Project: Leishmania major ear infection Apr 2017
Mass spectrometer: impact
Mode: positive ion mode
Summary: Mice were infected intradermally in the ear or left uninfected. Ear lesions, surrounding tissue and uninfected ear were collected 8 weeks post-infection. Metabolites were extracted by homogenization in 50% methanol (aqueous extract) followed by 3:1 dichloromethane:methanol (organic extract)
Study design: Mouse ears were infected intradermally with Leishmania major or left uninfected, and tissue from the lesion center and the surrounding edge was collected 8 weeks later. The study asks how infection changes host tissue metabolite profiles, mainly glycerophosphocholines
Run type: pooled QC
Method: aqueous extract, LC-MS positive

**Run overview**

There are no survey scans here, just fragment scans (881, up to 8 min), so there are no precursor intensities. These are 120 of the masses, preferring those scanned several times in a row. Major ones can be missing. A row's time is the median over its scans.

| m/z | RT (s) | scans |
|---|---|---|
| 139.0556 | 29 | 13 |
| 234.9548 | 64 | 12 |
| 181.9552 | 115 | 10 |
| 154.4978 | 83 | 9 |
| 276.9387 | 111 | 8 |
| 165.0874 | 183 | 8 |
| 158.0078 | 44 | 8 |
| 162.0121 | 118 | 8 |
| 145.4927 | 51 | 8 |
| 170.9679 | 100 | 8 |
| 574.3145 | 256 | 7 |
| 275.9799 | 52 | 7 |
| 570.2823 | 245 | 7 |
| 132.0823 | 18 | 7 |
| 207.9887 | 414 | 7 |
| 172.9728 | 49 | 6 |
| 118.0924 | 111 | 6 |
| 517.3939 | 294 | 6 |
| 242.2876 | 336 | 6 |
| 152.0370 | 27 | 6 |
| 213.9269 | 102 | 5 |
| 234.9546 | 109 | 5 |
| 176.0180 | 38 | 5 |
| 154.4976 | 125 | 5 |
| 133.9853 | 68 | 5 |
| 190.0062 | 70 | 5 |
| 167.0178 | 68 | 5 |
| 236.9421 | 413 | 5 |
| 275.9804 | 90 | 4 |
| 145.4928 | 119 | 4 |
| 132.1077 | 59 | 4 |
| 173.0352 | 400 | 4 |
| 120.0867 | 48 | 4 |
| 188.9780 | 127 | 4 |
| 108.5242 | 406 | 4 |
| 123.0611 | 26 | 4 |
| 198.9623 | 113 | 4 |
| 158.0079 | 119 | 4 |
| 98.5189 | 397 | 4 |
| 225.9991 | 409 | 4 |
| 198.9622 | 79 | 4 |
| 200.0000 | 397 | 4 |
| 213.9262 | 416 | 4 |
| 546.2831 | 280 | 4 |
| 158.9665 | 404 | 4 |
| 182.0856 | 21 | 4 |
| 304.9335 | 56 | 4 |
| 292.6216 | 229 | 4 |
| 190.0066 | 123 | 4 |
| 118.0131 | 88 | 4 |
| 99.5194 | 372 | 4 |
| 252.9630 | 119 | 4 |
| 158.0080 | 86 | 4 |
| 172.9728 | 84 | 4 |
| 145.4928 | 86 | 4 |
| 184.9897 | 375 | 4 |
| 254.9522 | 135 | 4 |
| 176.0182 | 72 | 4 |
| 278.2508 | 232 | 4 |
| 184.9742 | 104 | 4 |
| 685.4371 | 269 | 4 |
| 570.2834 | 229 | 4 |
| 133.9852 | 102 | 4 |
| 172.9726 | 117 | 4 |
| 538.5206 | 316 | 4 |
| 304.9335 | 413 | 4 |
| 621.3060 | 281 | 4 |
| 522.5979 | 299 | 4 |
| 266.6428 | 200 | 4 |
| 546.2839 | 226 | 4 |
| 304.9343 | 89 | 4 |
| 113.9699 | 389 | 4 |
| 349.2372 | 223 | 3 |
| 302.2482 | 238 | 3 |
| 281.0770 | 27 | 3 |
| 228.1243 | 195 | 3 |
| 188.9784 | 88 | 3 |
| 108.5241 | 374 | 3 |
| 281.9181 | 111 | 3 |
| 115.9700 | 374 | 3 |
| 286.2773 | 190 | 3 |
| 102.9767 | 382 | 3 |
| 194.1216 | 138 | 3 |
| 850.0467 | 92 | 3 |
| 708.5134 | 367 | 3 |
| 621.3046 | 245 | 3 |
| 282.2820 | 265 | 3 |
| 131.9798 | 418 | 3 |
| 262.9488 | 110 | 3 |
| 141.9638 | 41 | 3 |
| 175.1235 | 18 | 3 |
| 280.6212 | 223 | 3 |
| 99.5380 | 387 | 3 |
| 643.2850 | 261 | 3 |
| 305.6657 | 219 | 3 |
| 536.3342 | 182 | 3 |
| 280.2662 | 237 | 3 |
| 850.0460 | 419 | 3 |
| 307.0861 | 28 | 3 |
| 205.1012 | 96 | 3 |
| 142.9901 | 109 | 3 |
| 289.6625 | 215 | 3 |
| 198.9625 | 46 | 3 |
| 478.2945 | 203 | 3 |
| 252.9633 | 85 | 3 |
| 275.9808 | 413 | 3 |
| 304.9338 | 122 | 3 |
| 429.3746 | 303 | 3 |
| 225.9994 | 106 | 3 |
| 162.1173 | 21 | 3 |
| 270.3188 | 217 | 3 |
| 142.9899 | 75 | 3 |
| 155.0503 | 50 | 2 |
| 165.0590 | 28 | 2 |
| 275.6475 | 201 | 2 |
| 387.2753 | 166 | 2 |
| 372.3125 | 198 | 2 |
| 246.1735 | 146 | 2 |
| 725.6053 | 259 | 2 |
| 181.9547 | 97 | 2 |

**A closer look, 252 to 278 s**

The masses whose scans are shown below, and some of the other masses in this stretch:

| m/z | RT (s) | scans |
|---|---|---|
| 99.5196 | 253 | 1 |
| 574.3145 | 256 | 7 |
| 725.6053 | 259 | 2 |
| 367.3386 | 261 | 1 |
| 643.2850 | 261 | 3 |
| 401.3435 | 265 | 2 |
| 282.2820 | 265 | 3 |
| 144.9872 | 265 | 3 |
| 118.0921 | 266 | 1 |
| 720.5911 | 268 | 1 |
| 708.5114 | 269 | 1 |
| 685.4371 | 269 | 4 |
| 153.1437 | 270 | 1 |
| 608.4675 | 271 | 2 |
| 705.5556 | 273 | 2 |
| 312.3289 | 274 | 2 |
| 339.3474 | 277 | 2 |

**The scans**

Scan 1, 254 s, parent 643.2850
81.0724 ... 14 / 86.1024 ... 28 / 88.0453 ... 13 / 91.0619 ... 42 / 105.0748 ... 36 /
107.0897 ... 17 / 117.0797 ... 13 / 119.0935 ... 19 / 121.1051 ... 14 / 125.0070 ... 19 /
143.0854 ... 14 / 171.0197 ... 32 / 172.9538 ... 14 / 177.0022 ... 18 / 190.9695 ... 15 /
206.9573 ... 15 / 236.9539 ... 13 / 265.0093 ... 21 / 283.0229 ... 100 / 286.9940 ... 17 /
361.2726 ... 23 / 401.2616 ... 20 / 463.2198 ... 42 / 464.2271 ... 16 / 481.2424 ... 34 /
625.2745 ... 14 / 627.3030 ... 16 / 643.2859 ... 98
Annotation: Ion formula probably C29H49NaO12P+.

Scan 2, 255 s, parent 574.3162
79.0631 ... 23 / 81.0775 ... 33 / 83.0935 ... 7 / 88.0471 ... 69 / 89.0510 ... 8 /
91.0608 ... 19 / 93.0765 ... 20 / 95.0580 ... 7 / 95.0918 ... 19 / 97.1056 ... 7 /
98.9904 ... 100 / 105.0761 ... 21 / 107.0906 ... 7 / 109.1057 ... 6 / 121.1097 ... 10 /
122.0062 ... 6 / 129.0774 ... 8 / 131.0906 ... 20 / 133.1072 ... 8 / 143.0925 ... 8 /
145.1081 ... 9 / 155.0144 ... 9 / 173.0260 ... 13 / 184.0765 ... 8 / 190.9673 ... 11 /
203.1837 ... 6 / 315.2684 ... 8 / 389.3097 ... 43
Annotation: Not annotated.

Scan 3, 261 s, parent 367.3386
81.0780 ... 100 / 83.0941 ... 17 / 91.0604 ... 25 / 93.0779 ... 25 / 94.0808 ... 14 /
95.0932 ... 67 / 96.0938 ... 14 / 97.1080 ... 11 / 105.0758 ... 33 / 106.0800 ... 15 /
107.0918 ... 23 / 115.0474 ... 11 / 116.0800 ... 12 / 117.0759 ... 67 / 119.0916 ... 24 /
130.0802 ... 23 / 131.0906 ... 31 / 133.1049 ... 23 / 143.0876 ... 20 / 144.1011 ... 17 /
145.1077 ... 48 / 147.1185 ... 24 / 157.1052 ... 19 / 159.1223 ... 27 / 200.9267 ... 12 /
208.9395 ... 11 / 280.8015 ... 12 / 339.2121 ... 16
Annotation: Unassigned.

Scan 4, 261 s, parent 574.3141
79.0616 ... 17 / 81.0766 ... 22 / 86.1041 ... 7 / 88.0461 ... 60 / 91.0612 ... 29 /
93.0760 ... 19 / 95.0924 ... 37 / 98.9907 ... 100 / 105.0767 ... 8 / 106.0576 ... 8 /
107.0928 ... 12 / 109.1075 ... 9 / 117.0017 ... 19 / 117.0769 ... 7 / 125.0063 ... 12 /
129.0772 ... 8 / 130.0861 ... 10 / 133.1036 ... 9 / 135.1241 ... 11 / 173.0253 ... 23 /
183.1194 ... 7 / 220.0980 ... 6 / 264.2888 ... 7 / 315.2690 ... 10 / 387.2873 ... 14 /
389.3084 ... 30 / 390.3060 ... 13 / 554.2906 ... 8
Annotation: Ion formula probably C28H49NO9P+. Some main peaks are unassigned, so the spectrum may be mixed.

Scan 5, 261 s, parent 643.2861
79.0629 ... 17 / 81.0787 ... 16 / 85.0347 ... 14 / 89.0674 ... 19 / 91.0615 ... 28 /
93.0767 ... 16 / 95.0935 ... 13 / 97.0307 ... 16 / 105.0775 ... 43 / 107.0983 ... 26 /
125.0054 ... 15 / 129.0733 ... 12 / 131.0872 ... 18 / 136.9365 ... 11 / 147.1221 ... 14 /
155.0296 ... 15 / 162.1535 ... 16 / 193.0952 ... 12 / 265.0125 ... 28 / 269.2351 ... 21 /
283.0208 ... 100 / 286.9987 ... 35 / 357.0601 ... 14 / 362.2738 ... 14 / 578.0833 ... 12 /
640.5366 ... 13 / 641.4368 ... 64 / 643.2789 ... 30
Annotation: Ion formula probably C29H49NaO12P+. This ion alone may not settle the call.

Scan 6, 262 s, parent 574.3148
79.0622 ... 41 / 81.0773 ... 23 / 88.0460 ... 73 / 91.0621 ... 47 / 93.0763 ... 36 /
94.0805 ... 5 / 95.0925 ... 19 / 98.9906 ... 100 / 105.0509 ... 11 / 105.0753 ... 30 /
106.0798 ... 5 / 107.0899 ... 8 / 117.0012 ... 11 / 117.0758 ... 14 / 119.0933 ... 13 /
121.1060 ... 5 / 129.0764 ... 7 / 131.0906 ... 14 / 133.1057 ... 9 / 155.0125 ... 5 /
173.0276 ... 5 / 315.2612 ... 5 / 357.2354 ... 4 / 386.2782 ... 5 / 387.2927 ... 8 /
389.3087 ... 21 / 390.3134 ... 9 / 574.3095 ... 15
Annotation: Ion formula probably C28H49NO9P+. Some main peaks are unassigned, so the spectrum may be mixed.

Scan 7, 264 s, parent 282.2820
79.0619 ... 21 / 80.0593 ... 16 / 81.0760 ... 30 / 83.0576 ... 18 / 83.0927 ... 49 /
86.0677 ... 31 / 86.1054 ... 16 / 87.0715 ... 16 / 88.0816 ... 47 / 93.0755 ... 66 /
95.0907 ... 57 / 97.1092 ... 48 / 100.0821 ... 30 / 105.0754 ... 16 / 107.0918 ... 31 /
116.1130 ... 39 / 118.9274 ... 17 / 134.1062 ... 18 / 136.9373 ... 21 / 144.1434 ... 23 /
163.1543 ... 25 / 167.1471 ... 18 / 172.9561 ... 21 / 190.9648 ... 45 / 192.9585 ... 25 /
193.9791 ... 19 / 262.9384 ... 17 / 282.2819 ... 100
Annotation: Unassigned.

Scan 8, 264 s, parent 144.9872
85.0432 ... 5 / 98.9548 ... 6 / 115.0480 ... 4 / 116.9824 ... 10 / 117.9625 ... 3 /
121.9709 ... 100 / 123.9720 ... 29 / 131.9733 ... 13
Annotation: Likely inorganic or metal-containing ion.

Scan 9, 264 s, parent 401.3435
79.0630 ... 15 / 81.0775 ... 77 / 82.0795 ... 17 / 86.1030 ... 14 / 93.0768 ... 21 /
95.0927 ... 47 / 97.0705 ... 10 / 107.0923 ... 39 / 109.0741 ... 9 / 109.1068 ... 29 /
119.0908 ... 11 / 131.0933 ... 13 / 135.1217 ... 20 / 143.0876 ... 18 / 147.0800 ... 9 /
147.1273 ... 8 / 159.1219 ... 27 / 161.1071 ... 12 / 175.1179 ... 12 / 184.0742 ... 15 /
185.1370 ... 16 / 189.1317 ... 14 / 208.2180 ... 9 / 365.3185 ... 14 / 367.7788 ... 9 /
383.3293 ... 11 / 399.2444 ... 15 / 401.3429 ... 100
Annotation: Ion formula probably C27H45O2+. A better scan would help confirm this. Some main peaks are unassigned, so the spectrum may be mixed.

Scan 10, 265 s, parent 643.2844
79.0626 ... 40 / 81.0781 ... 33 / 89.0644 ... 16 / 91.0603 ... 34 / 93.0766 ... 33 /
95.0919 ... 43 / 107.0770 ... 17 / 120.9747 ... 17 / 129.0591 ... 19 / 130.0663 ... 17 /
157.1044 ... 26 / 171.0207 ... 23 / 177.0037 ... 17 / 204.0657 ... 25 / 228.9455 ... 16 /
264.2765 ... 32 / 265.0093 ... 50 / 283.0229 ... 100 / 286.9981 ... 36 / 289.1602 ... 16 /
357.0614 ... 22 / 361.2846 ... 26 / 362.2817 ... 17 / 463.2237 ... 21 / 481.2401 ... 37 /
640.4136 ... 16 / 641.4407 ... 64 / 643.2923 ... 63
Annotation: Ion formula probably C29H49NaO12P+. This ion alone may not settle the call.

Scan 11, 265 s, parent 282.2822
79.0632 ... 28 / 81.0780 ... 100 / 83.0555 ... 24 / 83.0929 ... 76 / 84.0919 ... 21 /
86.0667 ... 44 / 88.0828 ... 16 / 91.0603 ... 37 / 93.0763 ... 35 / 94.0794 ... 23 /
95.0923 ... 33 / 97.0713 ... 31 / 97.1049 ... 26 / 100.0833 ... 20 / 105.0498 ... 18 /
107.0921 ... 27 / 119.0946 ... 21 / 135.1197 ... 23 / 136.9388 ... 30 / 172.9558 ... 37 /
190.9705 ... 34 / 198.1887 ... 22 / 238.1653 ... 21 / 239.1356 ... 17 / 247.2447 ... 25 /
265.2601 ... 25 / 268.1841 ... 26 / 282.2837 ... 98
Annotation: Losses from the precursor: H2O + NH3 to 247.2447.

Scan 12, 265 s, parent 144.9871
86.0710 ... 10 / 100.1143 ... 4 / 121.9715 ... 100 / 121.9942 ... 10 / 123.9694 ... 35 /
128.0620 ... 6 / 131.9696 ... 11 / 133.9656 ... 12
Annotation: Likely inorganic or metal-containing ion.

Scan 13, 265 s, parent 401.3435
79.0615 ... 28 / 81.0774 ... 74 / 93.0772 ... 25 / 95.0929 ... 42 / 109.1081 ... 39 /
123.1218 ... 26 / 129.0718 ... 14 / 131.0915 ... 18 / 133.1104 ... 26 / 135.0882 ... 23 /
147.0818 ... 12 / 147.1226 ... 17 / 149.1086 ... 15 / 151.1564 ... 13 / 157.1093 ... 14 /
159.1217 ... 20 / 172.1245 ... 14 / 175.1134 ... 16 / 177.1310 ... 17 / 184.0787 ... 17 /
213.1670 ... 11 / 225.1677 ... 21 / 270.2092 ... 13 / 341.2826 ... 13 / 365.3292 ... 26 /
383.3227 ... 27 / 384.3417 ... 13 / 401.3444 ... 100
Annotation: Ion formula probably C27H45O2+. A better scan would help confirm this. Some main peaks are unassigned, so the spectrum may be mixed.

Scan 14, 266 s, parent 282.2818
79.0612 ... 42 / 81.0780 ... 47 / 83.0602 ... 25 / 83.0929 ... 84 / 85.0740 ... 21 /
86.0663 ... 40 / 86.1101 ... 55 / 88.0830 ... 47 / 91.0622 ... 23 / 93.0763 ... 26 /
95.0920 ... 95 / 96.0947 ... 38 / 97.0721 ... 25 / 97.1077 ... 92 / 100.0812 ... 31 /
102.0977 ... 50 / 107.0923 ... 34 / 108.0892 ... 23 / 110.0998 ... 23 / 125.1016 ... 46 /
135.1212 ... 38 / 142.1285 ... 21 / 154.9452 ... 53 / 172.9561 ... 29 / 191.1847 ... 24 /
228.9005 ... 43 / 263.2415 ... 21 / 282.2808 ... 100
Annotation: Ion formula probably C18H36NO+. A better scan would help confirm this. Some main peaks are unassigned, so the spectrum may be mixed.

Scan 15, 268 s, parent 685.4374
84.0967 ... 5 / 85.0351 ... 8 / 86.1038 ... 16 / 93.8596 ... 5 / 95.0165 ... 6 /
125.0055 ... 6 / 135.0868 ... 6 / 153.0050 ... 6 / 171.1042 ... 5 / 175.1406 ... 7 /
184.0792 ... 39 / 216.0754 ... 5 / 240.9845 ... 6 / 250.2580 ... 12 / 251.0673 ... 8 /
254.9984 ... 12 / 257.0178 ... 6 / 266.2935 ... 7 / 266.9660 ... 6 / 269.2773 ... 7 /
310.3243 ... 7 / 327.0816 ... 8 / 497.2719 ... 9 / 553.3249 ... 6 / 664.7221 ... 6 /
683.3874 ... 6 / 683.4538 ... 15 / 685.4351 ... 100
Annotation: Ion formula probably C42H63NaO4P+. This ion alone may not settle the call.

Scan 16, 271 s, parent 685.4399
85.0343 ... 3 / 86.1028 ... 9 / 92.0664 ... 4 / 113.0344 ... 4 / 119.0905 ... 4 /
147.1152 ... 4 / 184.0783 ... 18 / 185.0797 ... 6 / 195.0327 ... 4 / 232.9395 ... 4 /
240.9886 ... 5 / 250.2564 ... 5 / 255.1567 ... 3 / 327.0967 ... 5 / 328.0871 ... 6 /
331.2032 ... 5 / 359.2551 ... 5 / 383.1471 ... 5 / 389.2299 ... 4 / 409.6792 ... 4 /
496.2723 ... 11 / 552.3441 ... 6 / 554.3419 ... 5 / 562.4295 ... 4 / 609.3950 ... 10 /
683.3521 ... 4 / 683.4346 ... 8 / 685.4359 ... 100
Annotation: Ion formula probably C42H63NaO4P+. This ion alone may not settle the call.

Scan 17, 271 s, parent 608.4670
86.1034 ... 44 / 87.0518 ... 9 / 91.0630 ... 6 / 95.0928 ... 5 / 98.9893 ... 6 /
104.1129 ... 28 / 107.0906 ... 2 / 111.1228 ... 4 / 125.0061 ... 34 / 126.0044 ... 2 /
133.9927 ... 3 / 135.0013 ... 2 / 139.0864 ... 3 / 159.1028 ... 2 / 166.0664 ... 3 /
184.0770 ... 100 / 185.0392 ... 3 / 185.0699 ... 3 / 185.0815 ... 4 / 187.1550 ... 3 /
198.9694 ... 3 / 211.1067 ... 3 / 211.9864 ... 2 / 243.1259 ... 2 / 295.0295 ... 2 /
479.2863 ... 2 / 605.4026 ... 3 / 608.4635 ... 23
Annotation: Probably PC O-24:0, C32H66NO7P, as [M+H]+.

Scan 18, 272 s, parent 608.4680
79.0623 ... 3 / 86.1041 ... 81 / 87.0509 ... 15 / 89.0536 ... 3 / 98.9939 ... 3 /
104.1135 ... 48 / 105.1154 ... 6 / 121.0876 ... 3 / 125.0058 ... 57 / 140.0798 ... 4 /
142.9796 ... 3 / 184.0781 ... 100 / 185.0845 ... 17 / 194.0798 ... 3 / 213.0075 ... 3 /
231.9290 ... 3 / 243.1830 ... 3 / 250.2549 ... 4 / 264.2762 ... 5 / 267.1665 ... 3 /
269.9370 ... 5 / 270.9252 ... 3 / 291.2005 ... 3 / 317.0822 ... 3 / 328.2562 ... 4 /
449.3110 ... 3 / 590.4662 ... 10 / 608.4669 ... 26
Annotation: C32H67NO7P+; most likely C32H66NO7P as [M+H]+. No structure assigned. Some main peaks are unassigned, so the spectrum may be mixed.

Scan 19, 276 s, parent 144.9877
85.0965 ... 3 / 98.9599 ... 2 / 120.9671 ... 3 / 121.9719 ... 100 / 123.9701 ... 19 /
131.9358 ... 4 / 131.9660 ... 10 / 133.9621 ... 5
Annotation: Likely inorganic or metal-containing ion.

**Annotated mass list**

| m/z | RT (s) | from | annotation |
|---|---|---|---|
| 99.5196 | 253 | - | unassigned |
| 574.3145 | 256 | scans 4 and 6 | tentatively C28H49NO9P+ (the spectrum may be mixed) |
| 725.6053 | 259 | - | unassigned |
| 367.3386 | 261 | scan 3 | unassigned |
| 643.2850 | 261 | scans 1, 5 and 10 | tentatively C29H49NaO12P+ |
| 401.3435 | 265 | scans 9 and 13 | tentatively C27H45O2+ (the spectrum may be mixed) |
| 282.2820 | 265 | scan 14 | tentatively C18H36NO+ (the spectrum may be mixed) |
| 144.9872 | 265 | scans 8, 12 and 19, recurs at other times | probably an inorganic or metal-containing ion (perhaps background, or a peak's tail) |
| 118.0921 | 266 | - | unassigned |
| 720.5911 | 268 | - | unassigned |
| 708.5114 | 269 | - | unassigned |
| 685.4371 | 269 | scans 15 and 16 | tentatively C42H63NaO4P+ |
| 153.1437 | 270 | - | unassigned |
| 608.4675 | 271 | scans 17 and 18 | likely PC O-24:0, C32H66NO7P [M+H]+ |
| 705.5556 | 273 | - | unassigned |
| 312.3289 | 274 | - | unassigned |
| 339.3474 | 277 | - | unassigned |